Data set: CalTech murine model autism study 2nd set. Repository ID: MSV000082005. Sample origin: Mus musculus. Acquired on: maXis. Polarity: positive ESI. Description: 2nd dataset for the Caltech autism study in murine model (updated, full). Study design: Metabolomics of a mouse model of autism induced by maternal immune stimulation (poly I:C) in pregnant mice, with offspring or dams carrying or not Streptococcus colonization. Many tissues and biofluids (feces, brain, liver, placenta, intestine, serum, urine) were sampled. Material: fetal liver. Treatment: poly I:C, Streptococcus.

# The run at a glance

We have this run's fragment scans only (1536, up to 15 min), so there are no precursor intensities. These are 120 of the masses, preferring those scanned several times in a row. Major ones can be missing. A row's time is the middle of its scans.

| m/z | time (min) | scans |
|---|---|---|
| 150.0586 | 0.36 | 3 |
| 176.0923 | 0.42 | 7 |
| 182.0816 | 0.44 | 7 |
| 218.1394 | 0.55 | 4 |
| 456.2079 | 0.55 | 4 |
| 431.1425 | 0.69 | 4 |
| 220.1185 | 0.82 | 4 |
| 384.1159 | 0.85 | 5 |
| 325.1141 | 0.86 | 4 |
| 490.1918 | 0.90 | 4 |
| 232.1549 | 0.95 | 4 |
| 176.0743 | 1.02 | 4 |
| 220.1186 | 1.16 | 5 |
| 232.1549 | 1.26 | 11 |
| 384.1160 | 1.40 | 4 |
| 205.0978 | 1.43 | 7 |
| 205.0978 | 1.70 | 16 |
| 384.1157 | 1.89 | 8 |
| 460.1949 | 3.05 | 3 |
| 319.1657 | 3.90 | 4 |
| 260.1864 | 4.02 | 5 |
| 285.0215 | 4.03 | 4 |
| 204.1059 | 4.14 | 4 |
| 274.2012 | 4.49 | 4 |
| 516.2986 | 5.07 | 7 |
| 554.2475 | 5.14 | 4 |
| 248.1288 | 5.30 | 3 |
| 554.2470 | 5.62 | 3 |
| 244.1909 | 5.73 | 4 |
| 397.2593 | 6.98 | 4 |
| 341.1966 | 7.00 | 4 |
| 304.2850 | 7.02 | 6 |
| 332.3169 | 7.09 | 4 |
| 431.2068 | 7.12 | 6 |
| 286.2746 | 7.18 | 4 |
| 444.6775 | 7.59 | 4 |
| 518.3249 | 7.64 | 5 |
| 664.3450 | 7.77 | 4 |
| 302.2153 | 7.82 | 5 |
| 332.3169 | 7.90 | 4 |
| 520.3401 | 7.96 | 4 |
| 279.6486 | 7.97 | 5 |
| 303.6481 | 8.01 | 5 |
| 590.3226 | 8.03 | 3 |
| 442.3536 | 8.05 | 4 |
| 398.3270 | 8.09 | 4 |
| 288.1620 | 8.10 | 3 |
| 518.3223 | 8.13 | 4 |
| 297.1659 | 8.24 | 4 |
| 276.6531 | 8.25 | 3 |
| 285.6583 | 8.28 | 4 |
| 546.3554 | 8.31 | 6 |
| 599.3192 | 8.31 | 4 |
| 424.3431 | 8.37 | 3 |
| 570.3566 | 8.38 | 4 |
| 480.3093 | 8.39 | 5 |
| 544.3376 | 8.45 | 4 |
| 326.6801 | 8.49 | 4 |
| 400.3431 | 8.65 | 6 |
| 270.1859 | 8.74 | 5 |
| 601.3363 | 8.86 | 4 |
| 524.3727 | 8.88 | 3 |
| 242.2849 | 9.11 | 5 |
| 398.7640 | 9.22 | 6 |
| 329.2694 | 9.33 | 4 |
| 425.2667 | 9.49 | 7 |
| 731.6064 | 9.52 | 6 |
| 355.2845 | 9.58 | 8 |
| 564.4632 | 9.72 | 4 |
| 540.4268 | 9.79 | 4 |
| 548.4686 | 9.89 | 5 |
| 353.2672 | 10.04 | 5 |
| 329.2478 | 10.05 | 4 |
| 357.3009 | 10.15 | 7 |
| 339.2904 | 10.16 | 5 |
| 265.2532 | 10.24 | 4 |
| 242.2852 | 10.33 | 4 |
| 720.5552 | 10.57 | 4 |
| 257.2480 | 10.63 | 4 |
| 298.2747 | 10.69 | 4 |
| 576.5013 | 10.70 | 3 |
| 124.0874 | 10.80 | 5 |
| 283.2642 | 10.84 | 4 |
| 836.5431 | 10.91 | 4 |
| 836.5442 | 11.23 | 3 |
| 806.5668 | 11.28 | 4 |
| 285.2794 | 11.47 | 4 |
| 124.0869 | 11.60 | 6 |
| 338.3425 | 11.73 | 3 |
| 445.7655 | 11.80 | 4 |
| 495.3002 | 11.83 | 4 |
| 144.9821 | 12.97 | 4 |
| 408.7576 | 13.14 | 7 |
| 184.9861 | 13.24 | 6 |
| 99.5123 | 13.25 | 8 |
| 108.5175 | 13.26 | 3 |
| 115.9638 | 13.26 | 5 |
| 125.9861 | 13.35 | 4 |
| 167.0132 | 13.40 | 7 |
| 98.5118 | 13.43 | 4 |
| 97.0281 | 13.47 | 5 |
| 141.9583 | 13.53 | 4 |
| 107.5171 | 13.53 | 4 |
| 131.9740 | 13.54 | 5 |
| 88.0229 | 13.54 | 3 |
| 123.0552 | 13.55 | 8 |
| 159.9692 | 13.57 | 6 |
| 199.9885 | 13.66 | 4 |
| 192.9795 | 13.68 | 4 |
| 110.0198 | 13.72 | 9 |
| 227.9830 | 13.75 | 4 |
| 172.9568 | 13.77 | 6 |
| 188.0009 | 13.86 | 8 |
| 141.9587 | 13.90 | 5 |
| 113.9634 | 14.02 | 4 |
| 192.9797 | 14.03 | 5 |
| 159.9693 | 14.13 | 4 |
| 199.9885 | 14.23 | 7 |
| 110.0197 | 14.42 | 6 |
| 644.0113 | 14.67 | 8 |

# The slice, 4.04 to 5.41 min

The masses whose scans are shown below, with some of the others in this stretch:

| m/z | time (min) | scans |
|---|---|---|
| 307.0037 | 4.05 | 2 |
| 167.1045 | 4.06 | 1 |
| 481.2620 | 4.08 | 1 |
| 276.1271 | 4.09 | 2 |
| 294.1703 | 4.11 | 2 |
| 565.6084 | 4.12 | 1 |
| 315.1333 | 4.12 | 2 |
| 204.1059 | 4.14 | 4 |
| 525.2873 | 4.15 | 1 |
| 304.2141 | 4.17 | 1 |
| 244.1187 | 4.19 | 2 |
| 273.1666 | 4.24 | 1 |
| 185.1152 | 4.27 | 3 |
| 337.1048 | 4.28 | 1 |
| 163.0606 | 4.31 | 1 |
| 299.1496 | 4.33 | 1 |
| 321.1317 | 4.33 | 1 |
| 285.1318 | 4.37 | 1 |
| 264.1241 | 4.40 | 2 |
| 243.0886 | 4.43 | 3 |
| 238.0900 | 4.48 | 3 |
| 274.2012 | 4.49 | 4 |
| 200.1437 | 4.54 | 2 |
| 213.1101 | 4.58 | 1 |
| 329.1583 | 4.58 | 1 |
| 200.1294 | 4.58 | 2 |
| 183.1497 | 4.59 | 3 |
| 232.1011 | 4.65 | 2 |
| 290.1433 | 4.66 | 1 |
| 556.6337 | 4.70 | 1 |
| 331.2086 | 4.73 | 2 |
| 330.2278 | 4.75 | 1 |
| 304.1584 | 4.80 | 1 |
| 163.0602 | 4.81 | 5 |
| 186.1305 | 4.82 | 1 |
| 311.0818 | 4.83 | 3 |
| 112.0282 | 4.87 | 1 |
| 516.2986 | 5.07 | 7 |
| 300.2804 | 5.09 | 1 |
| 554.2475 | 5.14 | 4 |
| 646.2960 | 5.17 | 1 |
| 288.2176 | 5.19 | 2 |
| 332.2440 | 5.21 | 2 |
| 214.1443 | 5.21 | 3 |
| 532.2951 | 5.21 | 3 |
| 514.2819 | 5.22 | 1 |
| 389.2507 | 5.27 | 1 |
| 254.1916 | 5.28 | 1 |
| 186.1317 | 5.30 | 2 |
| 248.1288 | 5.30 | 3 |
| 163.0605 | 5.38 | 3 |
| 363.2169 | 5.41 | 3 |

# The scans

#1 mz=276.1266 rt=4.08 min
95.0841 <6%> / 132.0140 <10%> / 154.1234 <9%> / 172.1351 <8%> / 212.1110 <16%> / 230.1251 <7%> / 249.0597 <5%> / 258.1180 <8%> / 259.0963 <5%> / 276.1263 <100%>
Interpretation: Ion C12H22NO4S+, likely [M+H]+ of C12H21NO4S; structure open.

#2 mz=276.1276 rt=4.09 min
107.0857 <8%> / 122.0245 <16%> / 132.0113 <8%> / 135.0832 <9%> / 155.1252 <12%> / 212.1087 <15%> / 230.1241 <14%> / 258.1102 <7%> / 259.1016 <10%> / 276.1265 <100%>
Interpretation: Tentative composition C12H22NO4S+. A better scan would help confirm this.

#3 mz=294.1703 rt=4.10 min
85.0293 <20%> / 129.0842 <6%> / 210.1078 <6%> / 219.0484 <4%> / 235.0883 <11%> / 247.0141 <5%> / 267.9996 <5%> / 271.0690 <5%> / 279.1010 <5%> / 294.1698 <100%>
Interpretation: Tentative composition C16H24NO4+.

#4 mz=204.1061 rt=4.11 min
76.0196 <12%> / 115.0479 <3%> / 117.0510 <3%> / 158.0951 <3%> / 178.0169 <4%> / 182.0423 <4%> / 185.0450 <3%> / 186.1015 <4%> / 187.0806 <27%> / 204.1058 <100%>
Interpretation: Ion formula C9H18NO2S+; adduct and structure open. A better scan would help confirm this.

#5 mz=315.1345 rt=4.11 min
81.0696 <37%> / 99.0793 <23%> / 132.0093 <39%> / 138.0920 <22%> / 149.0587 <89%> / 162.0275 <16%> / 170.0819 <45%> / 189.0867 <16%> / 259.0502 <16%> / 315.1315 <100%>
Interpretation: Tentative composition C17H19N2O4+. (p = 0.55).
Assigned peaks: 81.0696 = C6H9+; 99.0793 = C6H11O+; 138.0920 = C8H12NO+ (C9H7NO3 lost); 149.0587 = C9H9O2+ (C8H10N2O2 lost); 170.0819 = C8H12NO3+ (C9H7NO lost); 189.0867 = C7H13N2O4+ (C10H6 lost); 315.1315 = C17H19N2O4+ precursor

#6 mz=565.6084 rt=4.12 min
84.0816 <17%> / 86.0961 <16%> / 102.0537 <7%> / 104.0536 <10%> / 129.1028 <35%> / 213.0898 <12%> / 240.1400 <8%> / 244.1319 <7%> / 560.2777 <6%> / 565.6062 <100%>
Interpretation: Small ions: 129.1028 C6H13N2O+, 102.0537 C4H8NO2+, 86.0961 C5H12N+, 84.0816 C5H10N+. No formula scored well. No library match.

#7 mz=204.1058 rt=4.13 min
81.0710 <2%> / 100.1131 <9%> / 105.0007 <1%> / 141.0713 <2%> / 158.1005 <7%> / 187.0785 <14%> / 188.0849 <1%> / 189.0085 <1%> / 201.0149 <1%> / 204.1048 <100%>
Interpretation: Tentative composition C9H18NO2S+. A better scan would help confirm this. (p = 0.77).
Assigned peaks: 105.0007 = C3H5O2S+ (C6H13N lost); 158.1005 = C8H16NS+ (CH2O2 lost); 187.0785 = C9H15O2S+ (NH3 lost); 204.1048 = C9H18NO2S+ precursor

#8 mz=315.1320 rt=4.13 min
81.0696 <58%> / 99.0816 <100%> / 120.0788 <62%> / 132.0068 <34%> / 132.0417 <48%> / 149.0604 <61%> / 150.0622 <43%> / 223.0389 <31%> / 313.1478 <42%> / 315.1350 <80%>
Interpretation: Small ions: 81.0696 C6H9+. No formula scored well. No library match.

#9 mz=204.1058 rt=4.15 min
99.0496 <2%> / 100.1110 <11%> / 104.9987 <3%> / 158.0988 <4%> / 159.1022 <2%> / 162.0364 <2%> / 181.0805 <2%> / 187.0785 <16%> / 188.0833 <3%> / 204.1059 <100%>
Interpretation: Ion C9H18NO2S+, likely [M+H]+ of C9H17NO2S; structure open. (p = 0.96). Class: Carboxylic acids and derivatives.
Assigned peaks: 100.1110 = C6H14N+ (C3H4O2S lost); 158.0988 = C8H16NS+ (CH2O2 lost); 187.0785 = C9H15O2S+ (NH3 lost); 204.1059 = C9H18NO2S+ precursor
Structure candidates for C9H17NO2S [M+H]+, most likely first: 2-pentyl-1,3-thiazolidine-4-carboxylic acid, CCCCCC1NC(C(=O)O)CS1 (0.25); 2-pentan-2-yl-1,3-thiazolidine-4-carboxylic acid, CCCC(C)C1NC(C(=O)O)CS1 (0.10); CC(C)CCC1NC(C(=O)O)CS1 (in silico) (0.06); something else (0.59)

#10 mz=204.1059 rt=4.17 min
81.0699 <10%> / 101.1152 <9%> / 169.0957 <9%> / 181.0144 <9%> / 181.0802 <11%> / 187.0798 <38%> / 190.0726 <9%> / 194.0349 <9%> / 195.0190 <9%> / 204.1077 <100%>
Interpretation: Mass differences fit NH3 to 187.0798. Small ions: 81.0699 C6H9+. No formula scored well. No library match.

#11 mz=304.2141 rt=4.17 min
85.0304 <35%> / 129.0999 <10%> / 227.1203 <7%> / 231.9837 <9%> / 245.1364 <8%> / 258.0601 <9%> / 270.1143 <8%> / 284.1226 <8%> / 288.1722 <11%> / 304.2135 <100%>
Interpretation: Tentative composition C15H30NO5+. A better scan would help confirm this.

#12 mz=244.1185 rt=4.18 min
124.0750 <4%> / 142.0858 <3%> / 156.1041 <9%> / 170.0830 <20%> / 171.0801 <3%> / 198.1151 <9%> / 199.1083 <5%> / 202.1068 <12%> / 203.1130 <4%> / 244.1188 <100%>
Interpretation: Ion C11H18NO5+, likely [M+H]+ of C11H17NO5; structure open.

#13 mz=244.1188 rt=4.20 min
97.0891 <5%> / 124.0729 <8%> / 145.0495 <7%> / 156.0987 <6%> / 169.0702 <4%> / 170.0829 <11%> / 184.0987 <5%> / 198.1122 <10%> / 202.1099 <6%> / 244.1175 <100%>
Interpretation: Ion formula C11H18NO5+; adduct and structure open.

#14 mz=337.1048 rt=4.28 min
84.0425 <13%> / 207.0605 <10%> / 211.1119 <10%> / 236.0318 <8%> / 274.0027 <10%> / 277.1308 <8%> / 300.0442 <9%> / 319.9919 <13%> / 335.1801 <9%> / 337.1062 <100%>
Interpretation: Tentative composition C20H17O5+. A better scan would help confirm this.

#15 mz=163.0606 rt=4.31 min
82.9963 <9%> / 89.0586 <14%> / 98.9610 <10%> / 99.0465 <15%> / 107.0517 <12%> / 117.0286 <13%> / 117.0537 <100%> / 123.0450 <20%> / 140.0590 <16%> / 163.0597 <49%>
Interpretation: Ion formula C6H11O5+; adduct and structure open. (p = 0.98).
Assigned peaks: 89.0586 = C4H9O2+ (C2H2O3 lost); 117.0537 = C5H9O3+ (CH2O2 lost); 163.0597 = C6H11O5+ precursor

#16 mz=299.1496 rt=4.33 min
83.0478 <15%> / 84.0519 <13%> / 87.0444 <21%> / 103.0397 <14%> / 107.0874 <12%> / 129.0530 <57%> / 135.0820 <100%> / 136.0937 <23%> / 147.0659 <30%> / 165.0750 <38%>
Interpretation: Ion formula C15H23O6+; adduct and structure open. A better scan would help confirm this. Some main peaks are unassigned, so the spectrum may be mixed.

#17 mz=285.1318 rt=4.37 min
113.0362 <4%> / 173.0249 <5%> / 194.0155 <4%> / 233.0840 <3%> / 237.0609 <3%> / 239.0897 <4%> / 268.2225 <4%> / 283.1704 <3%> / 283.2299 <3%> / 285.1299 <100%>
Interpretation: Tentative composition C12H22NaO6+. This ion alone may not settle the call.

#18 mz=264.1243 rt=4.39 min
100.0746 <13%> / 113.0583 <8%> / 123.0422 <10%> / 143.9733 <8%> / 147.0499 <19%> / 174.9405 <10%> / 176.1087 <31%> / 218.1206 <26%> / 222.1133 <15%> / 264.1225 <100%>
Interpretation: Tentative composition C14H18NO4+. A better scan would help confirm this.

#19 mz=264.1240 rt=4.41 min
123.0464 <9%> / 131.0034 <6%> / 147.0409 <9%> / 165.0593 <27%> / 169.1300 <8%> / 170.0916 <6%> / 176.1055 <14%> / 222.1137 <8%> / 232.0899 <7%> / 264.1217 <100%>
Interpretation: Ion C14H18NO4+, likely [M+H]+ of C14H17NO4; structure open.

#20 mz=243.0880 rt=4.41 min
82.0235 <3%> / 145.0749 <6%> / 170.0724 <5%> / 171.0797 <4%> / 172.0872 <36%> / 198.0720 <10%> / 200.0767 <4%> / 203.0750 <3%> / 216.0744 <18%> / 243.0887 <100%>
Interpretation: [M+H]+ of C12H10N4O2, probably lumichrome, Cc1cc2nc3[nH]c(=O)[nH]c(=O)c3nc2cc1C. (p = 0.84). Class: Pteridines and derivatives.
Assigned peaks: 145.0749 = C9H9N2+ (C3H2N2O2 lost); 172.0872 = C10H10N3+ (C2HNO2 lost); 243.0887 = C12H11N4O2+ precursor
Structure candidates for C12H10N4O2 [M+H]+, most likely first: lumichrome, Cc1cc2nc3[nH]c(=O)[nH]c(=O)c3nc2cc1C (0.84); something else (0.16)

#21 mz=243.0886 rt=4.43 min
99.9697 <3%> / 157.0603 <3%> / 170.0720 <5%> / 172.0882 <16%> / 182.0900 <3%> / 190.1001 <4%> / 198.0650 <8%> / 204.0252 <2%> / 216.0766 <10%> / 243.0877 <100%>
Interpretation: Tentatively lumichrome, Cc1cc2nc3[nH]c(=O)[nH]c(=O)c3nc2cc1C (C12H10N4O2, [M+H]+).

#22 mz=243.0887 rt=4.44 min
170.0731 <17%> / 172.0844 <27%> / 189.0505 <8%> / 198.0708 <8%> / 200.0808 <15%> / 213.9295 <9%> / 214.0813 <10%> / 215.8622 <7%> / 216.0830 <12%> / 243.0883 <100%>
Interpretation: Tentative composition C12H11N4O2+.

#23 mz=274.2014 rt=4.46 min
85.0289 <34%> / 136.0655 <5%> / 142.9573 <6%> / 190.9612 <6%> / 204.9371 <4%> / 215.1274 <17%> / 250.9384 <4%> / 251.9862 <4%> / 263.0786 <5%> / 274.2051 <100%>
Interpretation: Mass differences fit C3H9N to 215.1274. Small ions: 85.0289 C4H5O2+. Candidate ion formulas, none certain: C14H28NO4+, score 0.24. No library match.

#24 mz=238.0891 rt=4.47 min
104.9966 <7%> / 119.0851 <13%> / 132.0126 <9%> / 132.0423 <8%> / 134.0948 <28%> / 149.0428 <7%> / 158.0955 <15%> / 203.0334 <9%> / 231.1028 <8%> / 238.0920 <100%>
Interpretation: Small ions: 158.0955 C11H12N+, 119.0851 C9H11+. No formula scored well. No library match.

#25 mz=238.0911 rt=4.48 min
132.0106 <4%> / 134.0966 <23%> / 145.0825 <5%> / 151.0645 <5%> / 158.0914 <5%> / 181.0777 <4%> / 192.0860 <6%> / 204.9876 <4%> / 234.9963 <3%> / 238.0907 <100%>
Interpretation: Tentative composition C12H16NO2S+. A better scan would help confirm this.

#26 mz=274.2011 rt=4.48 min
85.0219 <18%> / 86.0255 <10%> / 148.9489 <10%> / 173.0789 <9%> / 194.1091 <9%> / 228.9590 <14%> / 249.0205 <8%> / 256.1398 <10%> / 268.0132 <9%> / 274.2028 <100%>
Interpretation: Tentative composition C14H28NO4+. A better scan would help confirm this.

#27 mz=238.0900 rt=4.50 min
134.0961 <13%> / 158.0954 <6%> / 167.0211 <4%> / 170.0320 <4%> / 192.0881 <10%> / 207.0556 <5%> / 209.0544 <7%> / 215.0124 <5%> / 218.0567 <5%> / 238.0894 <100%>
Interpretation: Tentative composition C12H16NO2S+.

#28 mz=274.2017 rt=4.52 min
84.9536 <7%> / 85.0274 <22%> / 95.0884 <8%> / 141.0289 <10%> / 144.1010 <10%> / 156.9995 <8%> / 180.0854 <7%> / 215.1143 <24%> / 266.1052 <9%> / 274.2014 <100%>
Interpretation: Tentative composition C14H28NO4+.

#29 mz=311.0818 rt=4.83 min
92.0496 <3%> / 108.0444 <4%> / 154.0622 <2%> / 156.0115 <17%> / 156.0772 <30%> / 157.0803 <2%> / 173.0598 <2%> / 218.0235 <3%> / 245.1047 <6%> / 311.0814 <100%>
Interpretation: [M+H]+ of Sulfadimethoxine (C12H14N4O4S); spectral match. COc1cc(NS(=O)(=O)c2ccc(N)cc2)nc(OC)n1 The spectrum does not separate it from Sulfadoxine (COc1ncnc(NS(=O)(=O)c2ccc(N)cc2)c1OC). Belongs to Benzenoids / Benzene and substituted derivatives.
Assigned peaks: 92.0496 = C6H6N+; 108.0444 = C6H6NO+; 156.0115 = C6H6NO2S+ (C6H9N3O2 lost); 156.0772 = C6H10N3O2+ (C6H5NO2S lost); 218.0235 = C6H8N3O4S+ (C6H7N lost); 311.0814 = C12H15N4O4S+ precursor

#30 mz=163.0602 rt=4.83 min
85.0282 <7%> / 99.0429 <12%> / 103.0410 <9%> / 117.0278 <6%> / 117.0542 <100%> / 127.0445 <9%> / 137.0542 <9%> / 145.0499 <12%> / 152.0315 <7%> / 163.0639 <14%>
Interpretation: Ion formula C6H11O5+; adduct and structure open. (p = 0.99).
Assigned peaks: 85.0282 = C4H5O2+ (C2H6O3 lost); 99.0429 = C5H7O2+ (CH2O2 + H2O lost); 117.0542 = C5H9O3+ (CH2O2 lost); 145.0499 = C6H9O4+ (H2O lost)

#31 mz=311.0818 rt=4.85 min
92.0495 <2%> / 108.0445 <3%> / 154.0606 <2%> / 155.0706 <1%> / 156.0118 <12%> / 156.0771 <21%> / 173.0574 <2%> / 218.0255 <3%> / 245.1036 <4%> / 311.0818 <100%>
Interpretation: Neutral formula C12H14N4O4S ([M+H]+); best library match Sulfadimethoxine, SMILES COc1cc(NS(=O)(=O)c2ccc(N)cc2)nc(OC)n1. The spectrum does not separate it from Sulfadoxine (COc1ncnc(NS(=O)(=O)c2ccc(N)cc2)c1OC). (Benzene and substituted derivatives).
Assigned peaks: 92.0495 = C6H6N+; 108.0445 = C6H6NO+; 154.0606 = C6H8N3O2+ (C6H7NO2S lost); 155.0706 = C8H11O3+ (C4H4N4OS lost); 156.0118 = C6H6NO2S+ (C6H9N3O2 lost); 156.0771 = C6H10N3O2+ (C6H5NO2S lost); 245.1036 = C12H13N4O2+ (H2O2S lost); 311.0818 = C12H15N4O4S+ precursor

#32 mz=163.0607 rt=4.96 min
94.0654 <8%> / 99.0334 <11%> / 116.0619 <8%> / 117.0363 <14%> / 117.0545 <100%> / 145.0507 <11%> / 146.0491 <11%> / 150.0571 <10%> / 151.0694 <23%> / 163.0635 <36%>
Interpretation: Ion formula C6H11O5+; adduct and structure open. (p = 0.98).
Assigned peaks: 117.0545 = C5H9O3+ (CH2O2 lost)

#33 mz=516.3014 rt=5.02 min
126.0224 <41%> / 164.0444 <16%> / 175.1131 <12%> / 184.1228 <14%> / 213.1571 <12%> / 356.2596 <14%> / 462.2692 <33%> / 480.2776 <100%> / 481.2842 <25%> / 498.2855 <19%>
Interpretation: Ion C26H46NO7S+, likely [M+H]+ of C26H45NO7S; structure open. (p = 0.95). Class: Steroids and steroid derivatives.
Assigned peaks: 126.0224 = C2H8NO3S+; 462.2692 = C26H40NO4S+ (3 H2O lost); 480.2776 = C26H42NO5S+ (2 H2O lost); 481.2842 = C26H43NO5S+•; 498.2855 = C26H44NO6S+ (H2O lost)
Structure candidates for C26H45NO7S [M+H]+, most likely first: taurohyocholic acid, CC(CCC(=O)NCCS(=O)(=O)O)C1CCC2C3C(O)C(O)C4CC(O)CCC4(C)C3CCC12C (0.07); CC(CCC(=O)NCCS(=O)(=O)O)C1CCC2C3(O)CCC4CC(O)CCC4(C)C3CC(O)C12C (0.07); CC(CC(O)C(=O)NCCS(=O)(=O)O)C1CCC2C3C(O)CC4CC(O)CCC4(C)C3CCC12C (0.04); Taurocholic acid, CC(CCC(=O)NCCS(=O)(=O)O)C1CCC2C3C(O)CC4CC(O)CCC4(C)C3CC(O)C12C (0.04); something else (0.78)

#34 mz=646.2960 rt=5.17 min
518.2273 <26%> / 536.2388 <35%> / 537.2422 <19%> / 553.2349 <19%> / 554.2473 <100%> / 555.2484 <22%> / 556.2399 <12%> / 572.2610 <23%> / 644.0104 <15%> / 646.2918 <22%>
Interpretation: No formula scored well. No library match.

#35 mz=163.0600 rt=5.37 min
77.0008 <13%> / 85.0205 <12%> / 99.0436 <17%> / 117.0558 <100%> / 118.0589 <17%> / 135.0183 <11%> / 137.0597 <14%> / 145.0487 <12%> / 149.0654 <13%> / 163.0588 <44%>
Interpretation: Ion formula C6H11O5+; adduct and structure open.

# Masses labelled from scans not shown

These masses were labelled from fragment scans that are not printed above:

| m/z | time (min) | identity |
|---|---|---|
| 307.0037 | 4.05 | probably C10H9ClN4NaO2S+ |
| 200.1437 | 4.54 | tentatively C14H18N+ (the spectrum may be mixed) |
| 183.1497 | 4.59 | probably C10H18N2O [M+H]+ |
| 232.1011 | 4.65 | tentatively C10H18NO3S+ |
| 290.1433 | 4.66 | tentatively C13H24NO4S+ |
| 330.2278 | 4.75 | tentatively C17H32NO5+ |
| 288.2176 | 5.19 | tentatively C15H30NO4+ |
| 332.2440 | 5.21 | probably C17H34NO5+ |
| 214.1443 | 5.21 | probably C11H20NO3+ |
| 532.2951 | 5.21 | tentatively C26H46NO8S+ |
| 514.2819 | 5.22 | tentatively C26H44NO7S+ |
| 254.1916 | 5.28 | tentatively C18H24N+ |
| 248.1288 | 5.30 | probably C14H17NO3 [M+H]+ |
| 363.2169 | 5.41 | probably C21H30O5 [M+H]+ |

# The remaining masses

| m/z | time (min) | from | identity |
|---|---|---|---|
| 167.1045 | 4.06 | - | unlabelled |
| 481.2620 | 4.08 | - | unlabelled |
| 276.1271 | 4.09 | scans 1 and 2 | probably C12H21NO4S [M+H]+ |
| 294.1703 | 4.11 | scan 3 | tentatively C16H24NO4+ |
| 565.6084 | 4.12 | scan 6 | unlabelled |
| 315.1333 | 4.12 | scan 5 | tentatively C17H19N2O4+ |
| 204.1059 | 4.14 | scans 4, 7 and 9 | probably C9H17NO2S [M+H]+ |
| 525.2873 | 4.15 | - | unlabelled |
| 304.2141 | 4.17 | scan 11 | tentatively C15H30NO5+ |
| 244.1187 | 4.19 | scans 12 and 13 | probably C11H17NO5 [M+H]+ |
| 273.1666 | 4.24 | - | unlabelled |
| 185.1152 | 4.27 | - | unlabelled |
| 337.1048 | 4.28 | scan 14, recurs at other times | tentatively C20H17O5+ (perhaps background, or a peak's tail) |
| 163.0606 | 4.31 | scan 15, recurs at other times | C6H11O5+ (perhaps background, or a peak's tail) |
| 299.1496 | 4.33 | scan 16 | probably C15H23O6+ (the spectrum may be mixed) |
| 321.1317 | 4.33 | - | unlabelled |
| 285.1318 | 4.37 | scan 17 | tentatively C12H22NaO6+ |
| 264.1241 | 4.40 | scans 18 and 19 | probably C14H17NO4 [M+H]+ |
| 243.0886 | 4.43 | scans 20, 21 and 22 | likely lumichrome, C12H10N4O2 [M+H]+ |
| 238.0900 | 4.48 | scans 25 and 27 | tentatively C12H16NO2S+ |
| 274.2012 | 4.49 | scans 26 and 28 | tentatively C14H28NO4+ |
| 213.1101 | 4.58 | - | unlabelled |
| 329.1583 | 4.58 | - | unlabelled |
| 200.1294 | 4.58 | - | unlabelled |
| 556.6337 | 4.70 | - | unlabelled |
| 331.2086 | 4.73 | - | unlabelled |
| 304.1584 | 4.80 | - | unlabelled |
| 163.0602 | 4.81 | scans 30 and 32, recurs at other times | C6H11O5+ (perhaps background, or a peak's tail) |
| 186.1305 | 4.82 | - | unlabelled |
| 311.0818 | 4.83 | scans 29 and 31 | putatively Sulfadimethoxine or an isomer, C12H14N4O4S [M+H]+, often an added standard |
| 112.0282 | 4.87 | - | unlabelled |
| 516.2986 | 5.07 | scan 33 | probably C26H45NO7S [M+H]+ |
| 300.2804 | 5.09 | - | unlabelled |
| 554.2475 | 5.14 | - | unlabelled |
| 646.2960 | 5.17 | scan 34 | unlabelled |
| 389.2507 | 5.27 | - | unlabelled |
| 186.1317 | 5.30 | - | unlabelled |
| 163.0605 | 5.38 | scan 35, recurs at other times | probably C6H11O5+ (perhaps background, or a peak's tail) |